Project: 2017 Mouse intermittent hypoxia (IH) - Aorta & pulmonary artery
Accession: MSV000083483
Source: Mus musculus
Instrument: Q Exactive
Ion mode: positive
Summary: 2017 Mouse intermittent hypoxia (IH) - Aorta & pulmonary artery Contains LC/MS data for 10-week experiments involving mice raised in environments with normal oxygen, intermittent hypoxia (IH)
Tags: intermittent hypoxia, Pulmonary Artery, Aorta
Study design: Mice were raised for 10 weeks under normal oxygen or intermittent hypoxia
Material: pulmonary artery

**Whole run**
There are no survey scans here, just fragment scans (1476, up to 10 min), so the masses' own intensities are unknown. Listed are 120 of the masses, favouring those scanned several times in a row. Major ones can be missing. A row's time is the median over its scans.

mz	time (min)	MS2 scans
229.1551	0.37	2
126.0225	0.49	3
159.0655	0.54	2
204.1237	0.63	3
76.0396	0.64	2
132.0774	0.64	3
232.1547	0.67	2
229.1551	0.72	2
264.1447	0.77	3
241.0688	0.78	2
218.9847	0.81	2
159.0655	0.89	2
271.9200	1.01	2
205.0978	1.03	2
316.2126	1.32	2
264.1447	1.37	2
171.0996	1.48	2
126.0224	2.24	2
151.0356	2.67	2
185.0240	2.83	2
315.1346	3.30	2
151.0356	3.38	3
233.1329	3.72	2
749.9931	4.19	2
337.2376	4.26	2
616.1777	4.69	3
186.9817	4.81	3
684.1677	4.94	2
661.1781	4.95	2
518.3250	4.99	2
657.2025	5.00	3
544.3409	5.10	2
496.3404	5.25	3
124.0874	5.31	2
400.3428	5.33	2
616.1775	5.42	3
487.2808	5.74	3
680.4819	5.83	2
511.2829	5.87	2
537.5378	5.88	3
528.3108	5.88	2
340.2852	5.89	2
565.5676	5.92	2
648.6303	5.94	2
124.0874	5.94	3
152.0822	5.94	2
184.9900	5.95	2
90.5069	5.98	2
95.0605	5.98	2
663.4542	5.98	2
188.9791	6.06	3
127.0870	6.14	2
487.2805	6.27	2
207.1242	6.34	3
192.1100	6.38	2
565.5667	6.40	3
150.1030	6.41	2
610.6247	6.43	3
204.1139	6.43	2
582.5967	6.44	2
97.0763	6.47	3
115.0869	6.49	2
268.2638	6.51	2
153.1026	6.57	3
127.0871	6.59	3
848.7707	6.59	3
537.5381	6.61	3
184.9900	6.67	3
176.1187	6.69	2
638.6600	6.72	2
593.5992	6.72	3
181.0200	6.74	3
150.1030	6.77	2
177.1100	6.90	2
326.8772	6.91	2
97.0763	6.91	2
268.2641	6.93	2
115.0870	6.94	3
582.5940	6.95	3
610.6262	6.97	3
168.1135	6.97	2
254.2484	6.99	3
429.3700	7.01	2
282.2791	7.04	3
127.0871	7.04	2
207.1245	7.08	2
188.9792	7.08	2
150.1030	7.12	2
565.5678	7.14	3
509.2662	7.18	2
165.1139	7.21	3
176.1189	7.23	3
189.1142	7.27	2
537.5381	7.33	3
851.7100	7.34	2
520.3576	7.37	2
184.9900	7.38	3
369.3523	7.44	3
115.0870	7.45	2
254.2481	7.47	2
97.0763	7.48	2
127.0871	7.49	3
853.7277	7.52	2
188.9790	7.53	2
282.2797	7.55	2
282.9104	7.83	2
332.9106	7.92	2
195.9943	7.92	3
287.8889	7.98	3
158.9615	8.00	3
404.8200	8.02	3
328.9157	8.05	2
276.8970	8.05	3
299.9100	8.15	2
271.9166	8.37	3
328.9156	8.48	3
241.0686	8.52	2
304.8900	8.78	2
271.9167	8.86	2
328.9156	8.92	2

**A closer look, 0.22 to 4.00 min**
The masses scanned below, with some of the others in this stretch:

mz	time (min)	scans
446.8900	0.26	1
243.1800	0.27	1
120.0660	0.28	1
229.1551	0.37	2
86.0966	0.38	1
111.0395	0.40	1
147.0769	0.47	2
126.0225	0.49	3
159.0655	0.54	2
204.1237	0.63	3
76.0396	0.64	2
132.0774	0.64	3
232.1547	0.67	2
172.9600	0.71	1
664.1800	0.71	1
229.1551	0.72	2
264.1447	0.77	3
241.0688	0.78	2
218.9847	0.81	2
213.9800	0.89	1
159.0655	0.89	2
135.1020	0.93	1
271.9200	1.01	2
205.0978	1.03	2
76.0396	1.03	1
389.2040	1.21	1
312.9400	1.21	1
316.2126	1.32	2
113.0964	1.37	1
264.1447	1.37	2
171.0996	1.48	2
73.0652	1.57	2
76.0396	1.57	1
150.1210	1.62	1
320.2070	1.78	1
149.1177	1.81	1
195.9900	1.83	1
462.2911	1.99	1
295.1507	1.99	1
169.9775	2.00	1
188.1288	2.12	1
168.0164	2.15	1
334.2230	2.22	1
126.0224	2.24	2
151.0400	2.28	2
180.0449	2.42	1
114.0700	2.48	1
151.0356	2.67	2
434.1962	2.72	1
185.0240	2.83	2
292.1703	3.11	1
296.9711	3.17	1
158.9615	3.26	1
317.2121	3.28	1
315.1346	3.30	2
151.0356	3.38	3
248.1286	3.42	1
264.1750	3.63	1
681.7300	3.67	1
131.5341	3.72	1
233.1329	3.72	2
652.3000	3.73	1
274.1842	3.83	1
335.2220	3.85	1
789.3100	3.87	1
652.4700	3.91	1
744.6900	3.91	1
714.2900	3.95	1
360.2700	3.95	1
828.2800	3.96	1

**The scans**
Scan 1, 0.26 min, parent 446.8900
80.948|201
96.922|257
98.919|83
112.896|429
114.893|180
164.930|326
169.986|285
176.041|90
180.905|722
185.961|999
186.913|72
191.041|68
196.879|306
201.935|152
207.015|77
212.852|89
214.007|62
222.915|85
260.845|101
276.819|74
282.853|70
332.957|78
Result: Likely inorganic or metal-containing ion.

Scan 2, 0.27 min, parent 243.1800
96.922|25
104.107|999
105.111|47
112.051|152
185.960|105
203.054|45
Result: Low-mass fragments fit 112.051 C4H6N3O+, 104.107 C5H14NO+. Possible markers: 104.107 (choline).

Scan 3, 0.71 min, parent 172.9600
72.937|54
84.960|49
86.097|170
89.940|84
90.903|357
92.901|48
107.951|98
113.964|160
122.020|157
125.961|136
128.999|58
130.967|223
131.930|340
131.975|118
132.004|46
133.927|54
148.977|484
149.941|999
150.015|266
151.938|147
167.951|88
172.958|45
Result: Likely inorganic or metal-containing ion.

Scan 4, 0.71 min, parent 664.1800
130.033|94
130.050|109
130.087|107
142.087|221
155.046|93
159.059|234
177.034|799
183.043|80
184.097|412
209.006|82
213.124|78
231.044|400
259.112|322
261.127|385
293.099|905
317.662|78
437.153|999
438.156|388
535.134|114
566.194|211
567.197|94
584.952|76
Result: Low-mass fragments fit 155.046 C6H7N2O3+, 142.087 C7H12NO2+, 130.087 C6H12NO2+, 130.050 C5H8NO3+.

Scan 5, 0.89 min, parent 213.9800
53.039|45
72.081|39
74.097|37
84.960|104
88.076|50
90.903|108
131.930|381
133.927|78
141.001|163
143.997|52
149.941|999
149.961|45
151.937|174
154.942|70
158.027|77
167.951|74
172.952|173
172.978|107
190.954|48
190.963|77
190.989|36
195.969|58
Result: Likely inorganic or metal-containing ion.

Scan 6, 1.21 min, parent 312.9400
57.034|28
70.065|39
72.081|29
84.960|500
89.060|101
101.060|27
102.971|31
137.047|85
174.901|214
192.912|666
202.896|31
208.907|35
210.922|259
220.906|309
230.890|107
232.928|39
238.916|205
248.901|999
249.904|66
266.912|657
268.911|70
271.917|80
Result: Likely inorganic or metal-containing ion.

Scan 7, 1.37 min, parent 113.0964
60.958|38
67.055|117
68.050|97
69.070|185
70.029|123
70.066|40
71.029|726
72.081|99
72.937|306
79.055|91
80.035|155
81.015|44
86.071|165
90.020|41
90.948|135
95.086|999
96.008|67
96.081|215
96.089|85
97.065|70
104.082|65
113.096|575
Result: Likely formula C7H12O ([M+H]+, ion C7H13O+).

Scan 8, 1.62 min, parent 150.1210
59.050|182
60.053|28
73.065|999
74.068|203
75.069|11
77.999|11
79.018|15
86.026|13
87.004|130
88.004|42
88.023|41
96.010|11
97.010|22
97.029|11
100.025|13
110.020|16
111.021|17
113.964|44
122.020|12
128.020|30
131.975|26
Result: Likely formula C7H16O3 ([M+H]+, ion C7H17O3+). What was isolated is the M+1 isotope of that ion.

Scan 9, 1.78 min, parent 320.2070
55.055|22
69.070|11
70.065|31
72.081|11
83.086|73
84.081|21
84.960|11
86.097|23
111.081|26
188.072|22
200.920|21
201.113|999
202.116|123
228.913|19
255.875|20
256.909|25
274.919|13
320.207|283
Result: Ranked ion formulas (unconfirmed): C15H30NO6+, score 0.78. If C15H30NO6+: peaks explained: 201.113 C10H17O4+, 83.086 C6H11+.

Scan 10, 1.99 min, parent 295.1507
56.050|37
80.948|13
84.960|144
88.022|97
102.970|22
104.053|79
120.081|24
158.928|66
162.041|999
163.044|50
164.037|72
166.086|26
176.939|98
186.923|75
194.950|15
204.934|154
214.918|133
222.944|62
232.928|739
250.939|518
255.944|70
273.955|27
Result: Best ion formula, uncertain: C11H23N2O7+. The call may need more than this one scan. Much of the strong signal is not assigned to this ion.

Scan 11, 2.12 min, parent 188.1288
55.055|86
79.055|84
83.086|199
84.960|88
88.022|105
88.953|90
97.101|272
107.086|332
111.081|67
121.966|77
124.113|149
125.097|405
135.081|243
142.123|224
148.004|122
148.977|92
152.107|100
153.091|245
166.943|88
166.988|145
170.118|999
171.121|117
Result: [M+H]+ of C9H17NO3; best candidate, uncertain: 9-amino-9-oxononanoic acid, NC(=O)CCCCCCCC(=O)O. Class: Fatty Acyls.
Possible structures for C9H17NO3 [M+H]+ (probability):
9-amino-9-oxononanoic acid, NC(=O)CCCCCCCC(=O)O 50%
8-amino-7-oxononanoic acid, CC(N)C(=O)CCCCCC(=O)O 7%
8-amino-2-methyl-8-oxooctanoic acid, CC(CCCCCC(N)=O)C(=O)O 5%
none of these 38%
Peaks:
55.055 = C4H7+ loss of C5H11NO3
79.055 = C6H7+
83.086 = C6H11+ loss of C3H7NO3
97.101 = C7H13+ loss of C2H5NO3
107.086 = C8H11+
111.081 = C7H11O+ loss of C2H7NO2
124.113 = C8H14N+ loss of CH2O2 + H2O
125.097 = C8H13O+ loss of CH5NO2
135.081 = C9H11O+ loss of 2 H2O + NH3
142.123 = C8H16NO+ loss of CH2O2
152.107 = C9H14NO+ loss of 2 H2O
153.091 = C9H13O2+ loss of H2O + NH3
170.118 = C9H16NO2+ loss of H2O

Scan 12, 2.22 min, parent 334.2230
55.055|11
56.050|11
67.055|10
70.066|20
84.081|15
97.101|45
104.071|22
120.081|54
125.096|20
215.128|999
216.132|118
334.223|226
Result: Ranked ion formulas (unconfirmed): C16H32NO6+, score 0.83. If C16H32NO6+: assigned product ions: 215.128 C11H19O4+, 120.081 C8H10N+, 97.101 C7H13+.

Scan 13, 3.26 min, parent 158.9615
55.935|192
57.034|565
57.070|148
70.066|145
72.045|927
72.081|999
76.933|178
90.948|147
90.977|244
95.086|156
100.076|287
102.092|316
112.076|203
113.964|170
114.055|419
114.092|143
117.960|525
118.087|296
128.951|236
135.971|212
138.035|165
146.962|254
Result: Neutral losses: CH2O to 128.951.

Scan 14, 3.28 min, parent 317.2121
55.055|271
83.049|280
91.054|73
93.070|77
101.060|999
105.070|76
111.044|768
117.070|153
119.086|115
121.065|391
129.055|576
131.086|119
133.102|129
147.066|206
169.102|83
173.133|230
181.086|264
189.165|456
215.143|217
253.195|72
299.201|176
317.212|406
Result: Composition C20H29O3+; not identified further.
Peaks:
55.055 = C4H7+
83.049 = C5H7O+
91.054 = C7H7+
93.070 = C7H9+
101.060 = C5H9O2+
105.070 = C8H9+
111.044 = C6H7O2+
117.070 = C9H9+
119.086 = C9H11+ loss of C11H18O3
121.065 = C8H9O+ loss of C12H20O2
129.055 = C6H9O3+ loss of C14H20
131.086 = C10H11+ loss of C10H18O3
133.102 = C10H13+ loss of C10H16O3
169.102 = C13H13+ loss of C7H16O3
173.133 = C13H17+ loss of C7H12O3
181.086 = C10H13O3+ loss of C10H16
189.165 = C14H21+ loss of C6H8O3
215.143 = C15H19O+ loss of C5H10O2
253.195 = C19H25+ loss of CH2O2 + H2O
299.201 = C20H27O2+ loss of H2O
317.212 = C20H29O3+ (precursor)

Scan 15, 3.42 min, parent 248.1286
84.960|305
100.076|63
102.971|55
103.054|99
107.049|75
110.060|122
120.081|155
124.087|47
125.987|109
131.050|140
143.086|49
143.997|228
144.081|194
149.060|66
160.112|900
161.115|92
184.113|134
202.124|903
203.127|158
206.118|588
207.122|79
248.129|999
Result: Likely formula C14H17NO3 ([M+H]+, ion C14H18NO3+). Class: Carboxylic acids and derivatives.
Possible structures for C14H17NO3 [M+H]+ (probability):
2-(4-oxopent-2-en-2-ylamino)-3-phenylpropanoic acid, CC(=O)C=C(C)NC(Cc1ccccc1)C(=O)O 44%
none of these 56%
Peaks:
100.076 = C5H10NO+ loss of C9H8O2
103.054 = C8H7+ loss of C6H11NO3
107.049 = C7H7O+ loss of C7H11NO2
110.060 = C6H8NO+ loss of C8H10O2
120.081 = C8H10N+ loss of C6H8O3
131.050 = C9H7O+ loss of C5H11NO2
143.086 = C11H11+ loss of C3H7NO3
144.081 = C10H10N+ loss of C4H8O3
149.060 = C9H9O2+ loss of C5H9NO
160.112 = C11H14N+ loss of C3H4O3
184.113 = C13H14N+ loss of CH2O2 + H2O
202.124 = C13H16NO+ loss of CH2O2
206.118 = C12H16NO2+ loss of C2H2O
248.129 = C14H18NO3+ (precursor)

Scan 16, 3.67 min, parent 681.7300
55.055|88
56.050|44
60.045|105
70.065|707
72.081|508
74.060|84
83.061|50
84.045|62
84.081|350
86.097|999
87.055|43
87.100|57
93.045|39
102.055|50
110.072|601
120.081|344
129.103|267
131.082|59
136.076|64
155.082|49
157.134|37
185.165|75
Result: Low-mass fragments fit 136.076 C8H10NO+, 131.082 C5H11N2O2+, 129.103 C6H13N2O+, 120.081 C8H10N+, 110.072 C5H8N3+, 86.097 C5H12N+, 84.081 C5H10N+, 84.045 C4H6NO+, 74.060 C3H8NO+, 72.081 C4H10N+, 70.065 C4H8N+, 60.045 C2H6NO+, 55.055 C4H7+. Possible markers: 120.081 (phenylalanine immonium), 110.072 (histidine immonium), 86.097 (leucine or isoleucine immonium).

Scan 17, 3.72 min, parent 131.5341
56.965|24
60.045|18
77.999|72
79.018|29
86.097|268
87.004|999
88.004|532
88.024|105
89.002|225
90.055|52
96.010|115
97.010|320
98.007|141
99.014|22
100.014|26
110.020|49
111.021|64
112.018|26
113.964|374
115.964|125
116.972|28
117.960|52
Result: No confident match or formula.

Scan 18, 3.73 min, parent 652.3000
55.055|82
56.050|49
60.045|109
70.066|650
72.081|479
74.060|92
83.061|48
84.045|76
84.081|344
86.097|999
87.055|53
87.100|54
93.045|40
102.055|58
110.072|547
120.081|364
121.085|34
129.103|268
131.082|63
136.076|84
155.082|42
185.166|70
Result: Low-mass fragments fit 136.076 C8H10NO+, 131.082 C5H11N2O2+, 129.103 C6H13N2O+, 120.081 C8H10N+, 110.072 C5H8N3+, 102.055 C4H8NO2+, 87.055 C3H7N2O+, 86.097 C5H12N+, 84.081 C5H10N+, 84.045 C4H6NO+, 74.060 C3H8NO+, 72.081 C4H10N+, 70.066 C4H8N+, 60.045 C2H6NO+, 55.055 C4H7+. Possible markers: 120.081 (phenylalanine immonium), 110.072 (histidine immonium), 86.097 (leucine or isoleucine immonium).

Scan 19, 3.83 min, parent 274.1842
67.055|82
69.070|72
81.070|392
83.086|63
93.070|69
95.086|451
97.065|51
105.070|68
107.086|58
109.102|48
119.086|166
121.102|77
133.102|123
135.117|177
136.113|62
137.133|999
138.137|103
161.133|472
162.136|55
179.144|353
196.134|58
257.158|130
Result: Composition C14H28NO2S+; not identified further.
Peaks:
67.055 = C5H7+
69.070 = C5H9+
81.070 = C6H9+ loss of C8H19NO2S
83.086 = C6H11+ loss of C8H17NO2S
93.070 = C7H9+
95.086 = C7H11+ loss of C7H17NO2S
97.065 = C6H9O+ loss of C8H19NOS
105.070 = C8H9+
107.086 = C8H11+
109.102 = C8H13+ loss of C6H15NO2S
119.086 = C9H11+
121.102 = C9H13+
133.102 = C10H13+
135.117 = C10H15+
136.113 = C9H14N+
137.133 = C10H17+ loss of C4H11NO2S
161.133 = C12H17+
179.144 = C12H19O+
196.134 = C11H18NO2+
257.158 = C14H25O2S+ loss of NH3

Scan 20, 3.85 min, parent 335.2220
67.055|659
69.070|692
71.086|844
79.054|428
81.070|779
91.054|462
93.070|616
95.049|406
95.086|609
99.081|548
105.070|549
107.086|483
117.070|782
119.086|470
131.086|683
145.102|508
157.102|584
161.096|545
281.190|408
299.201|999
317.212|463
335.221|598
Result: Composition C20H31O4+; not identified further.
Possible structures for C20H32O5 [M+H-H2O]+ (probability):
Thromboxane A2, CCCCCC(O)C=CC1OC2CC(O2)C1CC=CCCCC(=O)O 20%
Prostaglandin H2, CCCCCC(O)C=CC1C2CC(OO2)C1CC=CCCCC(=O)O 4%
CCCCCC(O)C1CC(C=CC=CCC=CCCCC(=O)O)OO1 4%
none of these 72%
Peaks:
67.055 = C5H7+
69.070 = C5H9+
71.086 = C5H11+
79.054 = C6H7+
81.070 = C6H9+
91.054 = C7H7+
93.070 = C7H9+
95.049 = C6H7O+
95.086 = C7H11+
99.081 = C6H11O+
105.070 = C8H9+
107.086 = C8H11+
117.070 = C9H9+
119.086 = C9H11+
131.086 = C10H11+
145.102 = C11H13+ loss of C9H18O4
157.102 = C12H13+ loss of C8H18O4
161.096 = C11H13O+ loss of C9H18O3
281.190 = C20H25O+ loss of 3 H2O
299.201 = C20H27O2+ loss of 2 H2O
317.212 = C20H29O3+ loss of H2O
335.221 = C20H31O4+ (precursor)

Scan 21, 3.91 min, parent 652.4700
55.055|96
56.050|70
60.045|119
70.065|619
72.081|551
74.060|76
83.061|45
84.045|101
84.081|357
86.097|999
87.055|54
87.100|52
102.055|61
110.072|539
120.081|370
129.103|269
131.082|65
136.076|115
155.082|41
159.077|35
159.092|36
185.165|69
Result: Ranked ion formulas (unconfirmed): C39H62N3O5+, score 0.25. Low-mass fragments fit 136.076 C8H10NO+, 131.082 C5H11N2O2+, 129.103 C6H13N2O+, 120.081 C8H10N+, 110.072 C5H8N3+, 102.055 C4H8NO2+, 87.055 C3H7N2O+, 86.097 C5H12N+, 84.081 C5H10N+, 84.045 C4H6NO+, 74.060 C3H8NO+, 72.081 C4H10N+, 70.065 C4H8N+, 60.045 C2H6NO+, 56.050 C3H6N+, 55.055 C4H7+. Possible markers: 120.081 (phenylalanine immonium), 110.072 (histidine immonium), 86.097 (leucine or isoleucine immonium).

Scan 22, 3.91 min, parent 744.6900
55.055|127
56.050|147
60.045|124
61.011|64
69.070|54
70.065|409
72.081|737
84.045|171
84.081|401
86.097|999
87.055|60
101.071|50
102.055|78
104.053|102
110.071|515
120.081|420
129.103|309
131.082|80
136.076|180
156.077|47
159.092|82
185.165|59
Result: Low-mass fragments fit 159.092 C10H11N2+, 136.076 C8H10NO+, 131.082 C5H11N2O2+, 129.103 C6H13N2O+, 120.081 C8H10N+, 110.071 C5H8N3+, 102.055 C4H8NO2+, 101.071 C4H9N2O+, 87.055 C3H7N2O+, 86.097 C5H12N+, 84.081 C5H10N+, 84.045 C4H6NO+, 72.081 C4H10N+, 70.065 C4H8N+, 69.070 C5H9+, 60.045 C2H6NO+, 56.050 C3H6N+, 55.055 C4H7+. Possible markers: 136.076 (tyrosine immonium), 120.081 (phenylalanine immonium), 110.071 (histidine immonium).

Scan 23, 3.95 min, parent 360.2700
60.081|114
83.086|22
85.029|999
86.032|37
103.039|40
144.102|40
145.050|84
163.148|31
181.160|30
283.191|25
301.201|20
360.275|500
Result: Low-mass fragments fit 145.050 C6H9O4+, 85.029 C4H5O2+, 60.081 C3H10N+. Possible markers: 85.029 (the acylcarnitine marker).

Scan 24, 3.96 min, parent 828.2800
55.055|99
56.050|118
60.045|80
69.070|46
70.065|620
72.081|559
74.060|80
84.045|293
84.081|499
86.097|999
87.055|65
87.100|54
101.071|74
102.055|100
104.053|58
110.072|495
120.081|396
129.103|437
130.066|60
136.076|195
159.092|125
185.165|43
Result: Low-mass fragments fit 159.092 C10H11N2+, 136.076 C8H10NO+, 130.066 C9H8N+, 129.103 C6H13N2O+, 120.081 C8H10N+, 110.072 C5H8N3+, 102.055 C4H8NO2+, 101.071 C4H9N2O+, 87.055 C3H7N2O+, 86.097 C5H12N+, 84.081 C5H10N+, 84.045 C4H6NO+, 74.060 C3H8NO+, 72.081 C4H10N+, 70.065 C4H8N+, 60.045 C2H6NO+, 56.050 C3H6N+, 55.055 C4H7+. Possible markers: 136.076 (tyrosine immonium), 120.081 (phenylalanine immonium), 110.072 (histidine immonium).

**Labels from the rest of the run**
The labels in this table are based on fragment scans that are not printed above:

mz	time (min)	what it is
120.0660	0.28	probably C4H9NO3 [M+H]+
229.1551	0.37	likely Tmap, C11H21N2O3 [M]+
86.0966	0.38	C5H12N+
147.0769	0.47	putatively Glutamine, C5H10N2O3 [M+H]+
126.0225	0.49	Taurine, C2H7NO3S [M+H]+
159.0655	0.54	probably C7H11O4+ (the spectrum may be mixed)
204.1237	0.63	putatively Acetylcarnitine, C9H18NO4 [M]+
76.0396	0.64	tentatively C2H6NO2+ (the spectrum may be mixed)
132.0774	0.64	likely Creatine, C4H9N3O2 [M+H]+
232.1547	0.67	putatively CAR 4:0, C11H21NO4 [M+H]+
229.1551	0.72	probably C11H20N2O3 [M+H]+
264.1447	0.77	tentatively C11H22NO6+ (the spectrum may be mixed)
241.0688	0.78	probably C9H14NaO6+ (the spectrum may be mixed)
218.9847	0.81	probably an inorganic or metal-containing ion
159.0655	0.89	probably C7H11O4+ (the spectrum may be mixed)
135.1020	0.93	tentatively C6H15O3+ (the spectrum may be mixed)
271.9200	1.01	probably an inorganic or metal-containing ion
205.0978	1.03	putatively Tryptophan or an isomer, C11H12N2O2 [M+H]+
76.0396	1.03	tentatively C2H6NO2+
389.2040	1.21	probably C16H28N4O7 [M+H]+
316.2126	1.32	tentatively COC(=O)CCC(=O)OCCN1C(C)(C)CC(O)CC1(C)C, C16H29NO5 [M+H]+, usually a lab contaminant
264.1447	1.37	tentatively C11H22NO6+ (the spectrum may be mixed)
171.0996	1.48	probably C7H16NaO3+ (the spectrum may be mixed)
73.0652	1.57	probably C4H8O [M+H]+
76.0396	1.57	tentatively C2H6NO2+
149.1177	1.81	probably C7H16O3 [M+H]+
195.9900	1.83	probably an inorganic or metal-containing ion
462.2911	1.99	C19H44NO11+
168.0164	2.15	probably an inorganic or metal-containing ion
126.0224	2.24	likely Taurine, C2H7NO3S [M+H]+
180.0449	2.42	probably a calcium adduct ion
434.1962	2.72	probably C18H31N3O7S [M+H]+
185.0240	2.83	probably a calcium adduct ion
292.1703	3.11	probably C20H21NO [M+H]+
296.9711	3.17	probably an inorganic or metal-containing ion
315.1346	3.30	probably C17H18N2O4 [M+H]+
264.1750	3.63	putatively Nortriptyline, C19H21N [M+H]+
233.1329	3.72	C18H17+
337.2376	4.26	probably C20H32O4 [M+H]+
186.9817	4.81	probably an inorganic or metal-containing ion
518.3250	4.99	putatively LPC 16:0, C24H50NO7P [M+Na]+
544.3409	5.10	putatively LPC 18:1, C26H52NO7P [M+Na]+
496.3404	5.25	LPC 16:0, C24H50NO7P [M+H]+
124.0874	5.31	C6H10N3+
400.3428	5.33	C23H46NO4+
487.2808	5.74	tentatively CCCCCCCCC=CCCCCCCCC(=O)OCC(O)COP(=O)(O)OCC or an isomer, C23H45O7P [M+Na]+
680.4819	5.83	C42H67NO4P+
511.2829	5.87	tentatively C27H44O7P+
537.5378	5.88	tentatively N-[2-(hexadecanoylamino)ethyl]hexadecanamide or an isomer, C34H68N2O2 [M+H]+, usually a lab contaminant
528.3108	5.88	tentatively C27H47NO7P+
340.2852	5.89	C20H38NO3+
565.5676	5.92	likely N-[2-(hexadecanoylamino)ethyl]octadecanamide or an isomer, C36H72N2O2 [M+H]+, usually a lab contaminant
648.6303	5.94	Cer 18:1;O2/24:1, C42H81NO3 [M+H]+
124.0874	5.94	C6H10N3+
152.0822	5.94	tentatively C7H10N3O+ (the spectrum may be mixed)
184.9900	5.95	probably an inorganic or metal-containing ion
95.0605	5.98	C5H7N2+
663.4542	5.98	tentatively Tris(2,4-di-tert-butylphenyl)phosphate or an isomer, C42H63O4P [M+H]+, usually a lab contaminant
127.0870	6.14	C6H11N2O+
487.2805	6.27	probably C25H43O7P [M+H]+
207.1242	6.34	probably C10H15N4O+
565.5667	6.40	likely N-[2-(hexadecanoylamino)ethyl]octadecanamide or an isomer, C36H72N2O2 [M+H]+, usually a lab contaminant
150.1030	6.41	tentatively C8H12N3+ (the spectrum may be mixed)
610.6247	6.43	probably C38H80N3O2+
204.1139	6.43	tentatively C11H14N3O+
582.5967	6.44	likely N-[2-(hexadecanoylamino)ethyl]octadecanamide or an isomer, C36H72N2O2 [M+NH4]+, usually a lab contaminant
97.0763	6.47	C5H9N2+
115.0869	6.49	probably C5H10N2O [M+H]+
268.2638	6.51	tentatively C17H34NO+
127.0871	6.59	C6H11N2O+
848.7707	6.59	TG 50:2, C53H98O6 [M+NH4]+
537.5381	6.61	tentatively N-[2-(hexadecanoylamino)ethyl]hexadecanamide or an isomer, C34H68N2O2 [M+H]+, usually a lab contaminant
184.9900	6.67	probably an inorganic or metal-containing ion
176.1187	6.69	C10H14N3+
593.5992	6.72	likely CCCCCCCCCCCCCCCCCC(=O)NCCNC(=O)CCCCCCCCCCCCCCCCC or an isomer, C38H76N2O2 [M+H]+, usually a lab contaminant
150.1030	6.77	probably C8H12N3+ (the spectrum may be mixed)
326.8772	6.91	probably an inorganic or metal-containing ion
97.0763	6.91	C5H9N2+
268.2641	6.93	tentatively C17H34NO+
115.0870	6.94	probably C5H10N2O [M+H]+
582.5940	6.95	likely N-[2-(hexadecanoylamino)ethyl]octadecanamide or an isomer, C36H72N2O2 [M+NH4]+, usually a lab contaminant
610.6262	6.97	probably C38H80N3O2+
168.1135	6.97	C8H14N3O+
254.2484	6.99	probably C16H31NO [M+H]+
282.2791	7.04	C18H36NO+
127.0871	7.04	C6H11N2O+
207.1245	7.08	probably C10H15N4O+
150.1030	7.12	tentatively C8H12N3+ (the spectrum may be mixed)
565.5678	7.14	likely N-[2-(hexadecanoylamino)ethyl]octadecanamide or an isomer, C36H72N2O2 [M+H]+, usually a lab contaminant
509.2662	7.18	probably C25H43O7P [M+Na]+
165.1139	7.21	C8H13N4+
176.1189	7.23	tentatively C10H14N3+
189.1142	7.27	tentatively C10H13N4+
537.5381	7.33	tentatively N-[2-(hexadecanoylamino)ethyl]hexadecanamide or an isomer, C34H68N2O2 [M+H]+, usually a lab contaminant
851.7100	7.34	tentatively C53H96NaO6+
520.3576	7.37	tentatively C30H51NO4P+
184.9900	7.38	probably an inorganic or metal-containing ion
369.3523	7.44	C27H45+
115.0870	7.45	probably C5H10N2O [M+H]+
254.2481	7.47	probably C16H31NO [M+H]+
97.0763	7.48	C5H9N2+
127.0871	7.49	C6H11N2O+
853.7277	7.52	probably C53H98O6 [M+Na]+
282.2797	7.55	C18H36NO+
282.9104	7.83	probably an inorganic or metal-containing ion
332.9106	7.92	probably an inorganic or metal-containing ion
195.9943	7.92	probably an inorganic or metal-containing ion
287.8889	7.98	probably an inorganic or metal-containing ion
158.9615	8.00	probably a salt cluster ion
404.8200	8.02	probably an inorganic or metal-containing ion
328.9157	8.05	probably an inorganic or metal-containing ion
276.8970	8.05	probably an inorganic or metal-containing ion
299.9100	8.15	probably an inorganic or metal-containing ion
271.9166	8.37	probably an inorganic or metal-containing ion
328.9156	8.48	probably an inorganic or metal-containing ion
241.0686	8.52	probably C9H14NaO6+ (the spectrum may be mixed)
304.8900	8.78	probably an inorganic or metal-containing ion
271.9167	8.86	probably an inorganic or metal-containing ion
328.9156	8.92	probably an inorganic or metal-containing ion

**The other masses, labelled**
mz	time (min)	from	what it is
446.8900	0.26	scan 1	probably an inorganic or metal-containing ion
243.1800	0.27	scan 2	unassigned
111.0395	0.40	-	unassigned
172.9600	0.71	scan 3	probably an inorganic or metal-containing ion
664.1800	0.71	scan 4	unassigned
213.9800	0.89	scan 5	probably an inorganic or metal-containing ion
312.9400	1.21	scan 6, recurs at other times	probably an inorganic or metal-containing ion (perhaps background, or a peak's tail)
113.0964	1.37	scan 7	probably C7H12O [M+H]+
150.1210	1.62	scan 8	perhaps an isotope peak of C7H17O3+
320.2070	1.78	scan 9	unassigned
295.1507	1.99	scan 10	tentatively C11H23N2O7+ (the spectrum may be mixed)
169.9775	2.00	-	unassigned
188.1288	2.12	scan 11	tentatively 9-amino-9-oxononanoic acid, C9H17NO3 [M+H]+
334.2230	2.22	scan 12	unassigned
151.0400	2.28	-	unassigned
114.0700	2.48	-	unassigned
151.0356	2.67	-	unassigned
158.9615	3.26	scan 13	unassigned
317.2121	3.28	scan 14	C20H29O3+
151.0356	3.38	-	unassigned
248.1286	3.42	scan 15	probably C14H17NO3 [M+H]+
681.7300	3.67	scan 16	unassigned
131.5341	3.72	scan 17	unassigned
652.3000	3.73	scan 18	unassigned
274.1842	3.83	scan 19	C14H28NO2S+
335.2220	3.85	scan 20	C20H31O4+
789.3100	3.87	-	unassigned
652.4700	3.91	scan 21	unassigned
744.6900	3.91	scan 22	unassigned
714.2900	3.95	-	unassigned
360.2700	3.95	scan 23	unassigned
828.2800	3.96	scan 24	unassigned
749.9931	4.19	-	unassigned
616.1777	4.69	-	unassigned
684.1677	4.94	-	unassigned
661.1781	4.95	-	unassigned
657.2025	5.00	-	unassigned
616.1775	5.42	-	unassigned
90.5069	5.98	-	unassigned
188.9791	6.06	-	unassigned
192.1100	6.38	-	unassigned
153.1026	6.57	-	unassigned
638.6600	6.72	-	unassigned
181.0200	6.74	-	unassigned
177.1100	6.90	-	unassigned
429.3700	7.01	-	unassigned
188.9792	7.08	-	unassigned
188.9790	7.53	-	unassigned